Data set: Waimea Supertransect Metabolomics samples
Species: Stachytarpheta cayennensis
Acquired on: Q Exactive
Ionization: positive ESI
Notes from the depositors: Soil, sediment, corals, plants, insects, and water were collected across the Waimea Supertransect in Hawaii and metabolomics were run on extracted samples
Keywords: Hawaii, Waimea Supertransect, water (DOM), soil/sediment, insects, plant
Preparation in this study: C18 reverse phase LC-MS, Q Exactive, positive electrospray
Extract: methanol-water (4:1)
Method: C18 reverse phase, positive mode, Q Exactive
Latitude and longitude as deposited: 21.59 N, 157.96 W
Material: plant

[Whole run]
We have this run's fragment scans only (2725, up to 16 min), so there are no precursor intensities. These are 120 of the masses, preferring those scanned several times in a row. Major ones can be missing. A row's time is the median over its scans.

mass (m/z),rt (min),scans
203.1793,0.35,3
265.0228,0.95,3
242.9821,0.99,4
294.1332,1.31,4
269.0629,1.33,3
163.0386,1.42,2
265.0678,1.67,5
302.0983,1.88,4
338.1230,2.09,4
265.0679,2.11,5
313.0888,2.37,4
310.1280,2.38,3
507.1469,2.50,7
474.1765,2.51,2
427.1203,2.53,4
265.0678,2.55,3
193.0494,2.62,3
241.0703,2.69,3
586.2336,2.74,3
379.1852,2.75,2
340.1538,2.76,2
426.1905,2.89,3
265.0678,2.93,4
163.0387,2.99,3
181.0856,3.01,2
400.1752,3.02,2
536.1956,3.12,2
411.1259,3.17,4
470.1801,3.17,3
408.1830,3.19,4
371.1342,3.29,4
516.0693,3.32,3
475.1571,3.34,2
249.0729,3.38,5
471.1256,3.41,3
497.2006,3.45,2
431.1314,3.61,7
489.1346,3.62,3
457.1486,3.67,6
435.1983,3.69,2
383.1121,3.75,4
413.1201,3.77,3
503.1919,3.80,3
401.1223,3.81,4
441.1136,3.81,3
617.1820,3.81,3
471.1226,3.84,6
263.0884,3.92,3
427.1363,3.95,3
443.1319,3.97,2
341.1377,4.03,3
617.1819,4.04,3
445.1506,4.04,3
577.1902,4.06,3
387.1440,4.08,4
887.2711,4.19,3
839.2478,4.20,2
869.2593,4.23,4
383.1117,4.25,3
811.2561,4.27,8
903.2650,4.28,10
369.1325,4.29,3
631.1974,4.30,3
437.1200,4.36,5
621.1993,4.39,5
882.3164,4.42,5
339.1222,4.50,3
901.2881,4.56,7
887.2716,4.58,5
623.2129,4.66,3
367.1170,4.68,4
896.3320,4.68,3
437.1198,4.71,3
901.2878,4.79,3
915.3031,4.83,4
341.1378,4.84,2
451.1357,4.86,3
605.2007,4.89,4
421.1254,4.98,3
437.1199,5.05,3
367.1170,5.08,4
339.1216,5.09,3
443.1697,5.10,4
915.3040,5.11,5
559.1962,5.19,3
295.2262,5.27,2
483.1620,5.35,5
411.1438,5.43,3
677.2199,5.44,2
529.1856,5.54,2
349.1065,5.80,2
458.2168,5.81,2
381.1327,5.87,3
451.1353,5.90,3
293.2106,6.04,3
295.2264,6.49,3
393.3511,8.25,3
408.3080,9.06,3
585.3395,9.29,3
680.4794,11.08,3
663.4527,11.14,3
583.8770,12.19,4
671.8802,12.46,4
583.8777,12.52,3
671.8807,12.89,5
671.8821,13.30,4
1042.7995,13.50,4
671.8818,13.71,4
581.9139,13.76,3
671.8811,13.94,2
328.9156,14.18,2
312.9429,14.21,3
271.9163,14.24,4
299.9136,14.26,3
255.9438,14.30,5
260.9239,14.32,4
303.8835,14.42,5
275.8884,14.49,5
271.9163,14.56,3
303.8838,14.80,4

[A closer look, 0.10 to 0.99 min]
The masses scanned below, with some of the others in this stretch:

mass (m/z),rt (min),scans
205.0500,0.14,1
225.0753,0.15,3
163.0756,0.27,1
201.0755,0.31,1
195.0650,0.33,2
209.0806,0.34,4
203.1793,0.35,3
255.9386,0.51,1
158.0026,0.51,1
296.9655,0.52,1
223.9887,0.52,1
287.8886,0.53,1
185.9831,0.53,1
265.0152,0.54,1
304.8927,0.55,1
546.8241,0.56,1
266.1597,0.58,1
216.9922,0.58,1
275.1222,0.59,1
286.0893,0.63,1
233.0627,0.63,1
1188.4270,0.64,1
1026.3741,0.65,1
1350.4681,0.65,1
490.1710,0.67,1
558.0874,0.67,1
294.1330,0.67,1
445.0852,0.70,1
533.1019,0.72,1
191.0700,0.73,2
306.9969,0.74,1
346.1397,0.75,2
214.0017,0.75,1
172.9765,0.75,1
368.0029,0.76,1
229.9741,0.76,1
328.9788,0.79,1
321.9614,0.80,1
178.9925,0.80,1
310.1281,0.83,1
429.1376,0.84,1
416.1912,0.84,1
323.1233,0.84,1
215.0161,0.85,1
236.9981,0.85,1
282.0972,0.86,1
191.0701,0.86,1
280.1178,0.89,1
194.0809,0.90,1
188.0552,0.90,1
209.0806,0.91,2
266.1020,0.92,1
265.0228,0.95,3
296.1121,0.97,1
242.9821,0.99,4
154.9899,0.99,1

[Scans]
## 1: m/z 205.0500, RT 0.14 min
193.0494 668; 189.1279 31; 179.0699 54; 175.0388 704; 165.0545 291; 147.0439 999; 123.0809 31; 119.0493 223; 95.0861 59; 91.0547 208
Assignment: Ion formula C11H9O4+; adduct and structure open.
Annotated peaks: 91.0547 C7H7+; 119.0493 C8H7O+ (loss of C3H2O3); 147.0439 C9H7O2+ (loss of C2H2O2); 175.0388 C10H7O3+ (loss of CH2O)

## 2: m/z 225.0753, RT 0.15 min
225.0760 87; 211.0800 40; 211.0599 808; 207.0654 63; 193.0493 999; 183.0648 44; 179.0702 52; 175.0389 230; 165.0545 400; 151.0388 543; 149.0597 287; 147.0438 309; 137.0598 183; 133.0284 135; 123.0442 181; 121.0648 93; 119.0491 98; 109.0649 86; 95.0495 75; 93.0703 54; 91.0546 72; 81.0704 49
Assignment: Likely formula C11H12O5 ([M+H]+, ion C11H13O5+).
Structure candidates for C11H12O5 [M+H]+, most likely first: 0.09 Elenolide, CC=C(C=O)C1CC(=O)OC=C1C(=O)OC; 0.07 COC(=O)C1=COC2OC(=O)C3CCC1C23; 0.05 CC=C1C(=O)OC2CC1C(C(=O)OC)=CO2; 0.04 4-[3-(methoxymethyl)furan-2-yl]oxane-2,6-dione, COCc1ccoc1C1CC(=O)OC(=O)C1; 0.75 something else
Annotated peaks: 81.0704 C6H9+; 91.0546 C7H7+; 93.0703 C7H9+; 95.0495 C6H7O+; 109.0649 C7H9O+; 119.0491 C8H7O+; 121.0648 C8H9O+; 123.0442 C7H7O2+; 133.0284 C8H5O2+ (loss of C3H8O3); 137.0598 C8H9O2+ (loss of C3H4O3); 147.0438 C9H7O2+ (loss of C2H6O3); 149.0597 C9H9O2+ (loss of C2H4O3); 151.0388 C8H7O3+ (loss of C3H6O2); 165.0545 C9H9O3+ (loss of C2H4O2); 175.0389 C10H7O3+; 179.0702 C10H11O3+ (loss of CH2O2); 183.0648 C9H11O4+ (loss of C2H2O); 193.0493 C10H9O4+ (loss of CH4O); 207.0654 C11H11O4+ (loss of H2O); 211.0599 C10H11O5+ (loss of CH2); 225.0760 C11H13O5+ (precursor)

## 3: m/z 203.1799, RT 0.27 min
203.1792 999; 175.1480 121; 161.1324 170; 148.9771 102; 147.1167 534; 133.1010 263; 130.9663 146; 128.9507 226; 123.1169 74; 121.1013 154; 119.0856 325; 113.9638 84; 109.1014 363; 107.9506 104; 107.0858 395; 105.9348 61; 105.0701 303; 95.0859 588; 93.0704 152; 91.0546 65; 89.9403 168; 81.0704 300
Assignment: Ion formula C15H23+; adduct and structure open.
Annotated peaks: 81.0704 C6H9+; 91.0546 C7H7+; 93.0704 C7H9+; 95.0859 C7H11+; 105.0701 C8H9+ (loss of C7H14); 107.0858 C8H11+ (loss of C7H12); 109.1014 C8H13+ (loss of C7H10); 119.0856 C9H11+ (loss of C6H12); 121.1013 C9H13+ (loss of C6H10); 123.1169 C9H15+ (loss of C6H8); 133.1010 C10H13+ (loss of C5H10); 147.1167 C11H15+ (loss of C4H8); 161.1324 C12H17+ (loss of C3H6); 175.1480 C13H19+ (loss of C2H4); 203.1792 C15H23+ (precursor)

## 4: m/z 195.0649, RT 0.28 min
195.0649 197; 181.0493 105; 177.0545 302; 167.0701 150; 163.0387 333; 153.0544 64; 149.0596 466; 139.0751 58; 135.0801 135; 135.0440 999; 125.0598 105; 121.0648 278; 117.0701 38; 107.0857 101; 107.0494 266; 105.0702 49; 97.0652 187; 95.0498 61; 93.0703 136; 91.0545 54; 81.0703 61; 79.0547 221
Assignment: Ion formula C10H11O4+; adduct and structure open.
Annotated peaks: 79.0547 C6H7+; 81.0703 C6H9+; 91.0545 C7H7+; 93.0703 C7H9+; 95.0498 C6H7O+; 97.0652 C6H9O+ (loss of C4H2O3); 105.0702 C8H9+ (loss of C2H2O4); 107.0494 C7H7O+ (loss of C3H4O3); 107.0857 C8H11+ (loss of C2O4); 121.0648 C8H9O+ (loss of C2H2O3); 125.0598 C7H9O2+ (loss of C3H2O2); 135.0440 C8H7O2+ (loss of C2H4O2); 139.0751 C8H11O2+ (loss of C2O2); 149.0596 C9H9O2+ (loss of CH2O2); 153.0544 C8H9O3+ (loss of C2H2O); 163.0387 C9H7O3+ (loss of CH4O); 167.0701 C9H11O3+ (loss of CO); 177.0545 C10H9O3+ (loss of H2O); 181.0493 C9H9O4+ (loss of CH2); 195.0649 C10H11O4+ (precursor)

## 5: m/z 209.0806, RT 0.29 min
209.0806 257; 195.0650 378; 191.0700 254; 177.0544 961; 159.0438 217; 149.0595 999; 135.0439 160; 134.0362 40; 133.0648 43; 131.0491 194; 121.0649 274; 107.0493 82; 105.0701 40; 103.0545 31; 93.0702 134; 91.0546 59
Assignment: Ion formula C11H13O4+; adduct and structure open.
Annotated peaks: 91.0546 C7H7+; 93.0702 C7H9+; 105.0701 C8H9+; 107.0493 C7H7O+; 121.0649 C8H9O+ (loss of C3H4O3); 131.0491 C9H7O+ (loss of C2H6O3); 133.0648 C9H9O+ (loss of C2H4O3); 135.0439 C8H7O2+ (loss of C3H6O2); 149.0595 C9H9O2+ (loss of C2H4O2); 159.0438 C10H7O2+; 177.0544 C10H9O3+ (loss of CH4O); 191.0700 C11H11O3+ (loss of H2O); 195.0650 C10H11O4+ (loss of CH2); 209.0806 C11H13O4+ (precursor)

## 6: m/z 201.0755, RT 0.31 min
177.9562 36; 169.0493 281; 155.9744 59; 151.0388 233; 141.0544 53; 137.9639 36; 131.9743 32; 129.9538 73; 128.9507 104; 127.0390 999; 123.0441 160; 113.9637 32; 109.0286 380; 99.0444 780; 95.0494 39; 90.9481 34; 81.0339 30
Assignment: Likely formula C9H12O5 ([M+H]+, ion C9H13O5+).
Annotated peaks: 99.0444 C5H7O2+; 109.0286 C6H5O2+ (loss of C3H8O3); 123.0441 C7H7O2+ (loss of C2H6O3); 127.0390 C6H7O3+ (loss of C3H6O2); 141.0544 C7H9O3+ (loss of C2H4O2); 151.0388 C8H7O3+; 169.0493 C8H9O4+ (loss of CH4O)

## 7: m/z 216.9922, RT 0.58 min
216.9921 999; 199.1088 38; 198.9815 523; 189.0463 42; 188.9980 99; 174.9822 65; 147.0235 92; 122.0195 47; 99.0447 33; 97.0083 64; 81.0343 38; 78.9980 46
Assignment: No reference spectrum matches. No formula scored well. Losses from the precursor: H2O to 198.9815, CO to 188.9980, C2H2O to 174.9822.

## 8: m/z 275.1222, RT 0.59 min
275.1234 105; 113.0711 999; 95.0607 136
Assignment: Likely formula C11H18N2O6 ([M+H]+, ion C11H19N2O6+). Likely class: Organooxygen compounds.
Structure candidates for C11H18N2O6 [M+H]+, most likely first: 0.20 OCC1OC(OCCc2cnc[nH]2)C(O)C(O)C1O (in silico); 0.80 something else
Annotated peaks: 95.0607 C5H7N2+; 113.0711 C5H9N2O+; 275.1234 C11H19N2O6+ (precursor)

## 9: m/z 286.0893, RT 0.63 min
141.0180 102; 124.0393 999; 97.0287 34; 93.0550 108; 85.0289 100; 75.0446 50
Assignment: Tentative composition C10H17NNaO7+. Another ion of the same compound would help confirm this.
Annotated peaks: 75.0446 C3H7O2+; 85.0289 C4H5O2+; 93.0550 C3H9O3+; 124.0393 C6H6NO2+; 141.0180 C6H5O4+

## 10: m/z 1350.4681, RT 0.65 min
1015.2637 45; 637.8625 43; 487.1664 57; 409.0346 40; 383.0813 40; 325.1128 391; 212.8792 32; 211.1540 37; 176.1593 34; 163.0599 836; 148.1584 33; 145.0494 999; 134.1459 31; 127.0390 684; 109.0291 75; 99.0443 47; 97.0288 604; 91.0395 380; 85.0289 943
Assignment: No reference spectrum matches. No formula scored well. Fragments with one fitting formula: 145.0494 C6H9O4+, 127.0390 C6H7O3+, 97.0288 C5H5O2+, 91.0395 C3H7O3+, 85.0289 C4H5O2+.

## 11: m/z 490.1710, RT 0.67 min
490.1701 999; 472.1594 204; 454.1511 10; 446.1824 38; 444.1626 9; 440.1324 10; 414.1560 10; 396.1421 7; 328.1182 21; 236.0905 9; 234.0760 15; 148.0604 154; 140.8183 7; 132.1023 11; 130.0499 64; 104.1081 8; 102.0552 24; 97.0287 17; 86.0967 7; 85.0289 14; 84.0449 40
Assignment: Ion C24H28NO10+; neutral C24H27NO10, RDBE 12; structure open.
Annotated peaks: 84.0449 C4H6NO+; 85.0289 C4H5O2+; 97.0287 C5H5O2+; 102.0552 C4H8NO2+; 130.0499 C5H8NO3+; 132.1023 C6H14NO2+; 148.0604 C5H10NO4+; 234.0760 C12H12NO4+; 328.1182 C18H18NO5+; 414.1560 C22H24NO7+ (loss of C2H4O3); 446.1824 C23H28NO8+ (loss of CO2); 454.1511 C24H24NO8+ (loss of 2 H2O); 472.1594 C24H26NO9+ (loss of H2O); 490.1701 C24H28NO10+ (precursor)

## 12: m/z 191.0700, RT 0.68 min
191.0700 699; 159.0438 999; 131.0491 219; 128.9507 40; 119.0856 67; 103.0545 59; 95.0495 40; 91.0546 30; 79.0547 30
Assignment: Ion formula C11H11O3+; adduct and structure open.
Annotated peaks: 95.0495 C6H7O+ (loss of C5H4O2); 103.0545 C8H7+ (loss of C3H4O3); 119.0856 C9H11+ (loss of C2O3); 131.0491 C9H7O+ (loss of C2H4O2); 159.0438 C10H7O2+ (loss of CH4O); 191.0700 C11H11O3+ (precursor)

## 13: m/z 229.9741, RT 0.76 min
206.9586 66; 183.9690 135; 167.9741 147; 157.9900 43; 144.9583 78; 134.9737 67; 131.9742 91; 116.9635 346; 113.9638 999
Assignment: Likely inorganic or metal-containing ion.

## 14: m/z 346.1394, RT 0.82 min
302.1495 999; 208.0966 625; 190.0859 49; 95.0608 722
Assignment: Level 4: C17H19N3O5 | [M+H]+.
Annotated peaks: 95.0608 C5H7N2+; 190.0859 C11H12NO2+; 208.0966 C11H14NO3+; 302.1495 C16H20N3O3+ (loss of CO2)

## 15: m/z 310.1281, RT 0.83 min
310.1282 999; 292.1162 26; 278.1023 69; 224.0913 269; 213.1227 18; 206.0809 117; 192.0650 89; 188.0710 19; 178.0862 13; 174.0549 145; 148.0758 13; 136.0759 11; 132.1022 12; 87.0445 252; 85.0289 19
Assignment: Likely formula C15H19NO6 ([M+H]+, ion C15H20NO6+).
Annotated peaks: 85.0289 C4H5O2+; 87.0445 C4H7O2+; 132.1022 C6H14NO2+; 148.0758 C9H10NO+; 174.0549 C10H8NO2+; 178.0862 C10H12NO2+; 188.0710 C11H10NO2+; 192.0650 C10H10NO3+; 206.0809 C11H12NO3+; 224.0913 C11H14NO4+ (loss of C4H6O2); 278.1023 C14H16NO5+ (loss of CH4O); 310.1282 C15H20NO6+ (precursor)

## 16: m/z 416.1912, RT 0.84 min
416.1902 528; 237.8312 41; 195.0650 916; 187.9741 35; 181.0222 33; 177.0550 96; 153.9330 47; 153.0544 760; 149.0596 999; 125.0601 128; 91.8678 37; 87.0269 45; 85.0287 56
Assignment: Ion formula C19H30NO9+; adduct and structure open.
Annotated peaks: 85.0287 C4H5O2+; 125.0601 C7H9O2+; 149.0596 C9H9O2+; 153.0544 C8H9O3+; 177.0550 C10H9O3+; 195.0650 C10H11O4+; 416.1902 C19H30NO9+ (precursor)

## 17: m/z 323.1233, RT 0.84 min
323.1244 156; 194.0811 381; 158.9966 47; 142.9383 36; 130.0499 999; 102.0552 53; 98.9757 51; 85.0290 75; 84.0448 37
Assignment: Ion formula C15H19N2O6+; adduct and structure open. Likely class: Carboxylic acids and derivatives.
Annotated peaks: 85.0290 C4H5O2+; 102.0552 C4H8NO2+; 130.0499 C5H8NO3+; 194.0811 C10H12NO3+; 323.1244 C15H19N2O6+ (precursor)

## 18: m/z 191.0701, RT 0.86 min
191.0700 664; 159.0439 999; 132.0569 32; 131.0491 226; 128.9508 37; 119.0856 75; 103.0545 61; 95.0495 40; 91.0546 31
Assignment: Ion formula C11H11O3+; adduct and structure open.
Annotated peaks: 103.0545 C8H7+ (loss of C3H4O3); 119.0856 C9H11+ (loss of C2O3); 131.0491 C9H7O+ (loss of C2H4O2); 159.0439 C10H7O2+ (loss of CH4O); 191.0700 C11H11O3+ (precursor)

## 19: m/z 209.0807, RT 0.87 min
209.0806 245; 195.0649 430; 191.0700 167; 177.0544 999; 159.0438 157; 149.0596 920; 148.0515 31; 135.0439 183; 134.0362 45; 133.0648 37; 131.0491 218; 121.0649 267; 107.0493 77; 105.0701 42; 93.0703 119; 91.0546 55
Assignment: Ion formula C11H13O4+; adduct and structure open.
Annotated peaks: 91.0546 C7H7+; 93.0703 C7H9+; 105.0701 C8H9+; 107.0493 C7H7O+; 121.0649 C8H9O+ (loss of C3H4O3); 131.0491 C9H7O+ (loss of C2H6O3); 135.0439 C8H7O2+ (loss of C3H6O2); 149.0596 C9H9O2+ (loss of C2H4O2); 159.0438 C10H7O2+; 177.0544 C10H9O3+ (loss of CH4O); 191.0700 C11H11O3+ (loss of H2O); 195.0649 C10H11O4+ (loss of CH2); 209.0806 C11H13O4+ (precursor)

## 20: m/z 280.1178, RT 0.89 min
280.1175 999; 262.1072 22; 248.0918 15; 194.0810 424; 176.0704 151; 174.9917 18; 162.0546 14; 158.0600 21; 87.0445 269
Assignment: Ion formula C14H18NO5+; adduct and structure open.
Annotated peaks: 87.0445 C4H7O2+; 158.0600 C10H8NO+; 176.0704 C10H10NO2+; 194.0810 C10H12NO3+ (loss of C4H6O2); 262.1072 C14H16NO4+ (loss of H2O); 280.1175 C14H18NO5+ (precursor)

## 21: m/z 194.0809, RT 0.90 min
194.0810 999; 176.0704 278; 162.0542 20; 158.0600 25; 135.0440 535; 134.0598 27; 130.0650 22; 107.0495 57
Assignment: Ion formula C10H12NO3+; adduct and structure open.
Annotated peaks: 107.0495 C7H7O+ (loss of C3H5NO2); 130.0650 C9H8N+ (loss of CH2O2 + H2O); 134.0598 C8H8NO+ (loss of C2H4O2); 135.0440 C8H7O2+ (loss of C2H5NO); 158.0600 C10H8NO+ (loss of 2 H2O); 176.0704 C10H10NO2+ (loss of H2O); 194.0810 C10H12NO3+ (precursor)

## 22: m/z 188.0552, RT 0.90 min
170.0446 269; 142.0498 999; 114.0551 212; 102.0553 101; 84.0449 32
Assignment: Ion formula C7H10NO5+; adduct and structure open. Likely class: Carboxylic acids and derivatives.
Structure candidates for C7H9NO5 [M+H]+, most likely first: 0.22 Macpca, O=C(O)CC(=O)NC1(C(=O)O)CC1; 0.78 something else
Annotated peaks: 102.0553 C4H8NO2+ (loss of C3H2O3); 114.0551 C5H8NO2+ (loss of C2H2O3); 142.0498 C6H8NO3+ (loss of CH2O2); 170.0446 C7H8NO4+ (loss of H2O)

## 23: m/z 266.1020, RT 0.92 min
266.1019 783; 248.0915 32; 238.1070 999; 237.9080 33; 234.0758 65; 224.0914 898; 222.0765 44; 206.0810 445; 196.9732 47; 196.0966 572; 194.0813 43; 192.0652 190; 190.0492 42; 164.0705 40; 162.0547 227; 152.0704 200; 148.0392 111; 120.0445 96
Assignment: Likely formula C13H15NO5 ([M+H]+, ion C13H16NO5+).
Annotated peaks: 120.0445 C7H6NO+; 148.0392 C8H6NO2+; 152.0704 C8H10NO2+; 162.0547 C9H8NO2+; 164.0705 C9H10NO2+; 190.0492 C10H8NO3+ (loss of C3H8O2); 192.0652 C10H10NO3+ (loss of C3H6O2); 194.0813 C10H12NO3+ (loss of C3H4O2); 196.0966 C10H14NO3+ (loss of C3H2O2); 206.0810 C11H12NO3+ (loss of C2H4O2); 222.0765 C11H12NO4+ (loss of C2H4O); 224.0914 C11H14NO4+ (loss of C2H2O); 234.0758 C12H12NO4+ (loss of CH4O); 238.1070 C12H16NO4+ (loss of CO); 266.1019 C13H16NO5+ (precursor)

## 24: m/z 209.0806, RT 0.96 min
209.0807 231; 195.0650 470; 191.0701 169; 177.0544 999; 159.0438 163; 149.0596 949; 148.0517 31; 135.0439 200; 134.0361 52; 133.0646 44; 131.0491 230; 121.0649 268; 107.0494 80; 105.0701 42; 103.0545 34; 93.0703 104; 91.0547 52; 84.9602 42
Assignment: Ion formula C11H13O4+; adduct and structure open.
Annotated peaks: 91.0547 C7H7+; 93.0703 C7H9+; 105.0701 C8H9+; 107.0494 C7H7O+; 121.0649 C8H9O+ (loss of C3H4O3); 131.0491 C9H7O+ (loss of C2H6O3); 133.0646 C9H9O+ (loss of C2H4O3); 135.0439 C8H7O2+ (loss of C3H6O2); 149.0596 C9H9O2+ (loss of C2H4O2); 159.0438 C10H7O2+; 177.0544 C10H9O3+ (loss of CH4O); 191.0701 C11H11O3+ (loss of H2O); 195.0650 C10H11O4+ (loss of CH2); 209.0807 C11H13O4+ (precursor)

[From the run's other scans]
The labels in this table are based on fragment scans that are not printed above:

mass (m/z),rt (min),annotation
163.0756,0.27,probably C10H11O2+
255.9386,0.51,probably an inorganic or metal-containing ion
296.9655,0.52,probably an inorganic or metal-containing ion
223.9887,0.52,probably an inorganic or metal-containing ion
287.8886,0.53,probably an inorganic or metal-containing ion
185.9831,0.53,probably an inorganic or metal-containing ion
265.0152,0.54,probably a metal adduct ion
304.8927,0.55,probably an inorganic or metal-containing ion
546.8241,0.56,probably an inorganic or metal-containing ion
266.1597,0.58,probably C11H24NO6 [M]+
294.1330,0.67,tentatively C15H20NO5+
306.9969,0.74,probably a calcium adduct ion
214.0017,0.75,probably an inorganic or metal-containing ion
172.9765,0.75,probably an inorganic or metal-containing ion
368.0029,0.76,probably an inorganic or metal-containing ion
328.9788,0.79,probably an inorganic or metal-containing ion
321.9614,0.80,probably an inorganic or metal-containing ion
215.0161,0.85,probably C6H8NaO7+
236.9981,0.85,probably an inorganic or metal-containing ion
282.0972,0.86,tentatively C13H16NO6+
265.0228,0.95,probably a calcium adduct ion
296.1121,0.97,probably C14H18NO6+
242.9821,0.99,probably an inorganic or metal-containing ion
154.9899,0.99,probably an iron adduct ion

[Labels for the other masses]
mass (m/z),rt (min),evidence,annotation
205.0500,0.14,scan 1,C11H9O4+
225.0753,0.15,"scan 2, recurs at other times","probably C11H12O5 [M+H]+ (perhaps background, or a peak's tail)"
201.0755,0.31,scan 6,probably C9H12O5 [M+H]+
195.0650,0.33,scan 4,C10H11O4+
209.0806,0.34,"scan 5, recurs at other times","C11H13O4+ (perhaps background, or a peak's tail)"
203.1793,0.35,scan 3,C15H23+
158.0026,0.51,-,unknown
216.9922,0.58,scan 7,unknown
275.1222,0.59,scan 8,probably C11H18N2O6 [M+H]+
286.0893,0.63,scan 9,tentatively C10H17NNaO7+
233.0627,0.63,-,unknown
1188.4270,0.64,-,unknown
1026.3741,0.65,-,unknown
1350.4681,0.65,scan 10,unknown
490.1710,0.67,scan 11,C24H28NO10+
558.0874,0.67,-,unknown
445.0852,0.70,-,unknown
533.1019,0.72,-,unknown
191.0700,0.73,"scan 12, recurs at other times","C11H11O3+ (perhaps background, or a peak's tail)"
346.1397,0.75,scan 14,probably C17H19N3O5 [M+H]+
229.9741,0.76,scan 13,probably an inorganic or metal-containing ion
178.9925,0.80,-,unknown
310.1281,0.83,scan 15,probably C15H19NO6 [M+H]+
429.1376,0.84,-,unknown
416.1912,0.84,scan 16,C19H30NO9+
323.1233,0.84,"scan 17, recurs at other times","C15H19N2O6+ (perhaps background, or a peak's tail)"
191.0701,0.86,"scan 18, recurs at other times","C11H11O3+ (perhaps background, or a peak's tail)"
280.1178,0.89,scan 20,C14H18NO5+
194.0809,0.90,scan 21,C10H12NO3+
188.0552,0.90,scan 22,C7H10NO5+
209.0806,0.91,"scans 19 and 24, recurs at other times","C11H13O4+ (perhaps background, or a peak's tail)"
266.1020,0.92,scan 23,probably C13H15NO5 [M+H]+